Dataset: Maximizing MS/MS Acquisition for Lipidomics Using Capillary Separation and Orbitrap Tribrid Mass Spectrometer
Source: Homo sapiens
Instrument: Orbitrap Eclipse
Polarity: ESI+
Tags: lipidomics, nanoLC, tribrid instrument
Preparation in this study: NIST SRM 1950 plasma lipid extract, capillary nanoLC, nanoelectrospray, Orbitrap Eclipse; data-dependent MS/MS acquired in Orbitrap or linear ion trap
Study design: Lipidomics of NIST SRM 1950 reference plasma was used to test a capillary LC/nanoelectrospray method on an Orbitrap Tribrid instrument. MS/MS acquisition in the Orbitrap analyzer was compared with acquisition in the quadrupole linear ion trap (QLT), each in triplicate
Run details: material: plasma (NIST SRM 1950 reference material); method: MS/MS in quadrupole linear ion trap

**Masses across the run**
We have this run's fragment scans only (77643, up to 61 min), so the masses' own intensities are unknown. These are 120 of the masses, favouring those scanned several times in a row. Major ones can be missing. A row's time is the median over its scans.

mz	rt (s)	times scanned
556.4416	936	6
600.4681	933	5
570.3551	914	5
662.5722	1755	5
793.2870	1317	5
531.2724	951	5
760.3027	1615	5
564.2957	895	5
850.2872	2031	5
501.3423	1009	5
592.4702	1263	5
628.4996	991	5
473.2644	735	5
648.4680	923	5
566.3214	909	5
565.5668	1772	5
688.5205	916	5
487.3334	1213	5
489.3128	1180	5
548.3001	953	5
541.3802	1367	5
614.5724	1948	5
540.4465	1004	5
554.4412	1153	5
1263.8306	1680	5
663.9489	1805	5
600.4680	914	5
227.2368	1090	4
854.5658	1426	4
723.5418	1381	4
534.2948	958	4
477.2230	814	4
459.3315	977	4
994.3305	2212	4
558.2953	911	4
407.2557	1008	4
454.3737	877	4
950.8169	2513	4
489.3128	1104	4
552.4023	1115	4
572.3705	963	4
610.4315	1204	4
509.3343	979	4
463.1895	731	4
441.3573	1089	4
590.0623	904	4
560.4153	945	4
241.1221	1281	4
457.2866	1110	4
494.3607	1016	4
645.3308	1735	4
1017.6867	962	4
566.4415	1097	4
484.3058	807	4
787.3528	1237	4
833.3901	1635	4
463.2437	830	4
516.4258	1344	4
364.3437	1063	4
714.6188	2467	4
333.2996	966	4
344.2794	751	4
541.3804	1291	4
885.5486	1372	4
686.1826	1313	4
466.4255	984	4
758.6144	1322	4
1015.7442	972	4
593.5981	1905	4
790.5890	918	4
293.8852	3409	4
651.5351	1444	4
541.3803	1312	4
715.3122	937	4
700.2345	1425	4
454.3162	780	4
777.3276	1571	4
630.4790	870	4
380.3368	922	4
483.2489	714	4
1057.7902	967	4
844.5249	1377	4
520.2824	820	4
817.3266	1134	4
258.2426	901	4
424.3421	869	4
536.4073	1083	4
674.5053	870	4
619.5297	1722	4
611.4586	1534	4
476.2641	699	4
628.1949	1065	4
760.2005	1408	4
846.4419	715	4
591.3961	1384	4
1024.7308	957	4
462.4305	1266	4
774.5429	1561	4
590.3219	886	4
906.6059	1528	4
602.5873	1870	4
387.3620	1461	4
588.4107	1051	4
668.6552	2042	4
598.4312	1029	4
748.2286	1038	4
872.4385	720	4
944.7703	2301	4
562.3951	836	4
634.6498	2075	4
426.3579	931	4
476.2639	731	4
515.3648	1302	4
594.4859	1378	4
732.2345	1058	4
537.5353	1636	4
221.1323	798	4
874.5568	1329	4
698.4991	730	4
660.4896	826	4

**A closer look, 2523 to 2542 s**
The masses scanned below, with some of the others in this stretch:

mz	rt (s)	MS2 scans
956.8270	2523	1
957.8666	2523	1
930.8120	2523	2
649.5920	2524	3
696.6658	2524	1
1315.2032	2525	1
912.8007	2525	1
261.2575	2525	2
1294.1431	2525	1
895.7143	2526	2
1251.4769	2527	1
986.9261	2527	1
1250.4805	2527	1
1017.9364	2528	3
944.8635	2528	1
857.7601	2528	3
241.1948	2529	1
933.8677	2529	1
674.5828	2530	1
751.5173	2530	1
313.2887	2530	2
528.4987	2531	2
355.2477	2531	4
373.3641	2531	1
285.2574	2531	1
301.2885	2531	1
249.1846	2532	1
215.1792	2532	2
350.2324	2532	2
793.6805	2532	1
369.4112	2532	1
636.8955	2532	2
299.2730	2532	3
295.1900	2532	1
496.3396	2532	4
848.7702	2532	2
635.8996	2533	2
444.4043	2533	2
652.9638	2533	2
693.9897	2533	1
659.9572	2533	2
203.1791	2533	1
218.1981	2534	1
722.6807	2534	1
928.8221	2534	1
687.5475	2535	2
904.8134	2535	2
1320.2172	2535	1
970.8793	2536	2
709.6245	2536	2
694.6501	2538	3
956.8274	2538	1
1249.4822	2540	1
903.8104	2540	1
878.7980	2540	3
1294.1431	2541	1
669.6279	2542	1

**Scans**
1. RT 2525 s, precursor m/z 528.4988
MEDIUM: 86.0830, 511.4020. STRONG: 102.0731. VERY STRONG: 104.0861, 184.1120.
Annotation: Best ion formula, uncertain: C32H66NO4+. Some main peaks are unassigned, so the spectrum may be mixed.

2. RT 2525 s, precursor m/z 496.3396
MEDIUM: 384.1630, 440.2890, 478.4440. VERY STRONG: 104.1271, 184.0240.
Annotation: Best ion formula, uncertain: C24H51NO7P+.

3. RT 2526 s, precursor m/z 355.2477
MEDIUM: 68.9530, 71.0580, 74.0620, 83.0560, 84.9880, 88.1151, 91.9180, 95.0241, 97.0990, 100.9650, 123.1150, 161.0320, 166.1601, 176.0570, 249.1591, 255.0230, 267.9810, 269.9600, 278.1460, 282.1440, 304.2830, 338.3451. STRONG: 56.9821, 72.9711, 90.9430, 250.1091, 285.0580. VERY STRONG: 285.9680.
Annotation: Likely siloxane background ion. A better scan would help confirm this.

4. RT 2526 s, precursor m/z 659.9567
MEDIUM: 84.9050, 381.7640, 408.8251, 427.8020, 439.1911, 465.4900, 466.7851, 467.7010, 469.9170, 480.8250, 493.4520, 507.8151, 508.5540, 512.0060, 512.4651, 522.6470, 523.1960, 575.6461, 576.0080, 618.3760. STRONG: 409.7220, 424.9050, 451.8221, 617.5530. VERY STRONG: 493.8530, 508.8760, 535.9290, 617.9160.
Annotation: Likely inorganic or metal-containing ion.

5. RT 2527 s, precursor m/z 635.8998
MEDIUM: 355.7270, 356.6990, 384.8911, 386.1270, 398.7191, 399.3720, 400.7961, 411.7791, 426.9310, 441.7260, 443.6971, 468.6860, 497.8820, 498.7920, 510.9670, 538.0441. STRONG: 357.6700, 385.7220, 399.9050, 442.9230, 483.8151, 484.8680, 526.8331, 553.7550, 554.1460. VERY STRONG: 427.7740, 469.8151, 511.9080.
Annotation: Likely inorganic or metal-containing ion.

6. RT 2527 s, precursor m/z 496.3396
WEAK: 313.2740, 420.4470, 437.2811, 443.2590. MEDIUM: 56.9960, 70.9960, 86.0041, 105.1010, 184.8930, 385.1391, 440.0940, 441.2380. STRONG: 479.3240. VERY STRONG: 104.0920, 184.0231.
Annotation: Composition C24H51NO7P+; not identified further. A better scan would help confirm this.

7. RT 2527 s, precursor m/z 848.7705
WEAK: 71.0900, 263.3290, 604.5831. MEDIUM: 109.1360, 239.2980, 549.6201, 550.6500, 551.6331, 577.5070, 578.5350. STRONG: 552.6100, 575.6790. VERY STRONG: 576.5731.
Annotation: Best ion formula, uncertain: C53H102NO6+.

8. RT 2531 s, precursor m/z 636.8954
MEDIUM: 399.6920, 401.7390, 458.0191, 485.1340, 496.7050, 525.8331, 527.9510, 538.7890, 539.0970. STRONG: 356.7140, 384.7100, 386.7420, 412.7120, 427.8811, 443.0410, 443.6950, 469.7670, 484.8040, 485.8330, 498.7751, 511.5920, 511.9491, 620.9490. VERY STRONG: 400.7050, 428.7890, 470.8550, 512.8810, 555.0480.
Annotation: Likely inorganic or metal-containing ion.

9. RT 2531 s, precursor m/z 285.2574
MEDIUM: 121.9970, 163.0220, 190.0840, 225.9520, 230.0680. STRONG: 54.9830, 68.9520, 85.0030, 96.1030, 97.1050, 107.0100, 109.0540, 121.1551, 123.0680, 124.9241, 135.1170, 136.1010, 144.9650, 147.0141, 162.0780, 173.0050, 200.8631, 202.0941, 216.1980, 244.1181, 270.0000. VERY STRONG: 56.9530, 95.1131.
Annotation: Unknown.

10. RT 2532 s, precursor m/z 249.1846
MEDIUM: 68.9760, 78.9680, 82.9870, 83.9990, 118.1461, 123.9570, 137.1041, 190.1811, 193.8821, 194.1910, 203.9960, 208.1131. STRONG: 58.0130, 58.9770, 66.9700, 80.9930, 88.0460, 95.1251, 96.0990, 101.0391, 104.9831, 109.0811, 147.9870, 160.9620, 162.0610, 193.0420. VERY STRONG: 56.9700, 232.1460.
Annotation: Best ion formula, uncertain: C16H25O2+. Some main peaks are unassigned, so the spectrum may be mixed.

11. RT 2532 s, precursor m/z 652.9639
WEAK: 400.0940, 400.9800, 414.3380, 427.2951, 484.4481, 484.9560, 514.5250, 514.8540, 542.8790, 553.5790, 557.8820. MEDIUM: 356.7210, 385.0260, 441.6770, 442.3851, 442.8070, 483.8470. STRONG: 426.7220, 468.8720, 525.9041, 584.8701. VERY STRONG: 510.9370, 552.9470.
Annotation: Likely inorganic or metal-containing ion.

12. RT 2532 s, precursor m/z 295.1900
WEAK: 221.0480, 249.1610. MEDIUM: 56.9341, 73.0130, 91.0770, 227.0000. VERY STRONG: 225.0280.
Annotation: Likely siloxane background ion. A better scan would help confirm this.

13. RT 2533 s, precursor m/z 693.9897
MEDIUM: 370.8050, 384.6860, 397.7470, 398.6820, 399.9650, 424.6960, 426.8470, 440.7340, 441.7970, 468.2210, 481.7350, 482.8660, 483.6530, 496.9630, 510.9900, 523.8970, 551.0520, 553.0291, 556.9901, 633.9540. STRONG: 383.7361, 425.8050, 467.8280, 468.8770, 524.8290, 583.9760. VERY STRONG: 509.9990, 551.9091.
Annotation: Likely inorganic or metal-containing ion.

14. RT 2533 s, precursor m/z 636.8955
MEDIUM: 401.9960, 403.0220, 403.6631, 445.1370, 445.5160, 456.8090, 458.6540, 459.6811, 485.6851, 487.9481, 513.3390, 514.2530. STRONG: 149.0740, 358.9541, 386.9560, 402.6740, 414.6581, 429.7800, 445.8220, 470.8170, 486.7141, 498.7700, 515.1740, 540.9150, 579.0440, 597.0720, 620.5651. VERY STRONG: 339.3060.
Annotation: Likely inorganic or metal-containing ion.

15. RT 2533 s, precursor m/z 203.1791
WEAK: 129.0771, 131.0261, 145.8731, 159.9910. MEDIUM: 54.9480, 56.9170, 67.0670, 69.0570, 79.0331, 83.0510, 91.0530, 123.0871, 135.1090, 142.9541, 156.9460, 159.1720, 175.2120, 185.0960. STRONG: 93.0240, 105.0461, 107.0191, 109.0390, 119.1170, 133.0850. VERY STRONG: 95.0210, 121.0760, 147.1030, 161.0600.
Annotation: Unknown.

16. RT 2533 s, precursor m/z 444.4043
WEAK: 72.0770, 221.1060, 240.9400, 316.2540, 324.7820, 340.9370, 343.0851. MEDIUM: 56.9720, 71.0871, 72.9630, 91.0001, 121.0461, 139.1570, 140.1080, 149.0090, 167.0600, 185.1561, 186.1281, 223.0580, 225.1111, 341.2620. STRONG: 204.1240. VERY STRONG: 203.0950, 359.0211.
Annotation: Best ion formula, uncertain: C26H54NO4+. Some main peaks are unassigned, so the spectrum may be mixed.

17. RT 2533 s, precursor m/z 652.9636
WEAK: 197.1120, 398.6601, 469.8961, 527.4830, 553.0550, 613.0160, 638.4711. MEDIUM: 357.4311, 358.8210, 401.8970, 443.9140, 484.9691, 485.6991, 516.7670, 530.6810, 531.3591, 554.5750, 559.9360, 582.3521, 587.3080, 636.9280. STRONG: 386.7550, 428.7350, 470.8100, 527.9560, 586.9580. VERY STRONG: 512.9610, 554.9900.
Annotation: Likely inorganic or metal-containing ion.

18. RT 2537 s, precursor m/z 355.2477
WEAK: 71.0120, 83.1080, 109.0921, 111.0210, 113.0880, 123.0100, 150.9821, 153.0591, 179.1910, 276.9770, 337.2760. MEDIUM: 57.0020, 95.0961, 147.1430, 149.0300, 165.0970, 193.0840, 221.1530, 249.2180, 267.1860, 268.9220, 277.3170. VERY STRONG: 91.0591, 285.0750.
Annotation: Likely siloxane background ion. A better scan would help confirm this.

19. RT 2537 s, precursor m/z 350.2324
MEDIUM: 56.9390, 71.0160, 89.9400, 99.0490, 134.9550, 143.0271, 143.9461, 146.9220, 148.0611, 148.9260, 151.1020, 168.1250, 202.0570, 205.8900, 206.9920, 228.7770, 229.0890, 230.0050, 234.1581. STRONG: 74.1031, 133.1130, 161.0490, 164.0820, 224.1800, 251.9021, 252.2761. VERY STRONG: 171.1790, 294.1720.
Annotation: Best ion formula, uncertain: C20H32NO4+. Some main peaks are unassigned, so the spectrum may be mixed.

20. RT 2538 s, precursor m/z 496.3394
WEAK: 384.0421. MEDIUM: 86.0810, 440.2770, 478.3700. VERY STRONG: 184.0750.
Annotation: Composition C24H51NO7P+; not identified further. Class: Glycerophospholipids.
Assigned peaks:
- 184.0750 C12H10NO+
- 440.2770 C20H43NO7P+ (C4H8 lost)

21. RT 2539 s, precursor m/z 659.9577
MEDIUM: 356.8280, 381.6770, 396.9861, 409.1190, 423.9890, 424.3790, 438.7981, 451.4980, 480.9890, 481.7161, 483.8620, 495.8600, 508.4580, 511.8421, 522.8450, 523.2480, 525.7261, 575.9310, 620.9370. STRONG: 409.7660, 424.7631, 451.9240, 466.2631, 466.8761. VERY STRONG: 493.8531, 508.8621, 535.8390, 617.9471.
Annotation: Likely inorganic or metal-containing ion.

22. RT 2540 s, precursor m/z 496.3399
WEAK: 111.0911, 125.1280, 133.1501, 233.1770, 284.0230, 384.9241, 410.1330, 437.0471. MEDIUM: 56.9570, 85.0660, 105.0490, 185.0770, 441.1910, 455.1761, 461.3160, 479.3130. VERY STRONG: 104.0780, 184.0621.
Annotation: Composition C24H51NO7P+; not identified further. A better scan would help confirm this.

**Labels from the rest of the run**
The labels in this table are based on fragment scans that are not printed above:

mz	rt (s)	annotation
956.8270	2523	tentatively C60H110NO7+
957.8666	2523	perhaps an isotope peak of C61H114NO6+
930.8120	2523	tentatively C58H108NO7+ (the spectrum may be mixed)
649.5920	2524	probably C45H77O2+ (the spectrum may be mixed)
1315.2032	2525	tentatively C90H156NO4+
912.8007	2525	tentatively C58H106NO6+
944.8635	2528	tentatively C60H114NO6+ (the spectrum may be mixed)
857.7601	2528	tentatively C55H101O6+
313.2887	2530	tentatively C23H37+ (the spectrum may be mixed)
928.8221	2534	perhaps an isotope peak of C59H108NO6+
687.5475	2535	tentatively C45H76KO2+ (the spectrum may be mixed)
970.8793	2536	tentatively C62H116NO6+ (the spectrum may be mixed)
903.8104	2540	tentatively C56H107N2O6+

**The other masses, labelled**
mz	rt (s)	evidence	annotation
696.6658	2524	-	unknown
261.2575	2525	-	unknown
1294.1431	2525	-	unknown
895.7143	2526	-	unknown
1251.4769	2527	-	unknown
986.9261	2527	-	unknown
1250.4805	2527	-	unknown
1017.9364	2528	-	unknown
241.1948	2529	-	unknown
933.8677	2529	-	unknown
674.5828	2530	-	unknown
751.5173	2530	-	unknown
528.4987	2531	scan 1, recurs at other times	tentatively C32H66NO4+ (the spectrum may be mixed) (perhaps background, or a peak's tail)
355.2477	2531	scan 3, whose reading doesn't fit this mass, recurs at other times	unknown (perhaps background, or a peak's tail)
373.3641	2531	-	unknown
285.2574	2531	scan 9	unknown
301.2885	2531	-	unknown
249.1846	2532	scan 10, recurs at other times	tentatively C16H25O2+ (the spectrum may be mixed) (perhaps background, or a peak's tail)
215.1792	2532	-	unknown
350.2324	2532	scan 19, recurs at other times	tentatively C20H32NO4+ (the spectrum may be mixed) (perhaps background, or a peak's tail)
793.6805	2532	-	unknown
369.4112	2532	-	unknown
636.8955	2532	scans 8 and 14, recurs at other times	probably an inorganic or metal-containing ion (perhaps background, or a peak's tail)
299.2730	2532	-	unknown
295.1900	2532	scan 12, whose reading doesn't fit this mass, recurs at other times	unknown (perhaps background, or a peak's tail)
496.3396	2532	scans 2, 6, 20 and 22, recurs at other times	tentatively C24H51NO7P+ (perhaps background, or a peak's tail)
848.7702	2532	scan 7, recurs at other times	tentatively C53H102NO6+ (perhaps background, or a peak's tail)
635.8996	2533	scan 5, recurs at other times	probably an inorganic or metal-containing ion (perhaps background, or a peak's tail)
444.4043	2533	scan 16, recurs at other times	tentatively C26H54NO4+ (the spectrum may be mixed) (perhaps background, or a peak's tail)
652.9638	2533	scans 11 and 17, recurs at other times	probably an inorganic or metal-containing ion (perhaps background, or a peak's tail)
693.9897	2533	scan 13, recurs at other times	probably an inorganic or metal-containing ion (perhaps background, or a peak's tail)
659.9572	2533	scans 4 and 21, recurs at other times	probably an inorganic or metal-containing ion (perhaps background, or a peak's tail)
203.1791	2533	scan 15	unknown
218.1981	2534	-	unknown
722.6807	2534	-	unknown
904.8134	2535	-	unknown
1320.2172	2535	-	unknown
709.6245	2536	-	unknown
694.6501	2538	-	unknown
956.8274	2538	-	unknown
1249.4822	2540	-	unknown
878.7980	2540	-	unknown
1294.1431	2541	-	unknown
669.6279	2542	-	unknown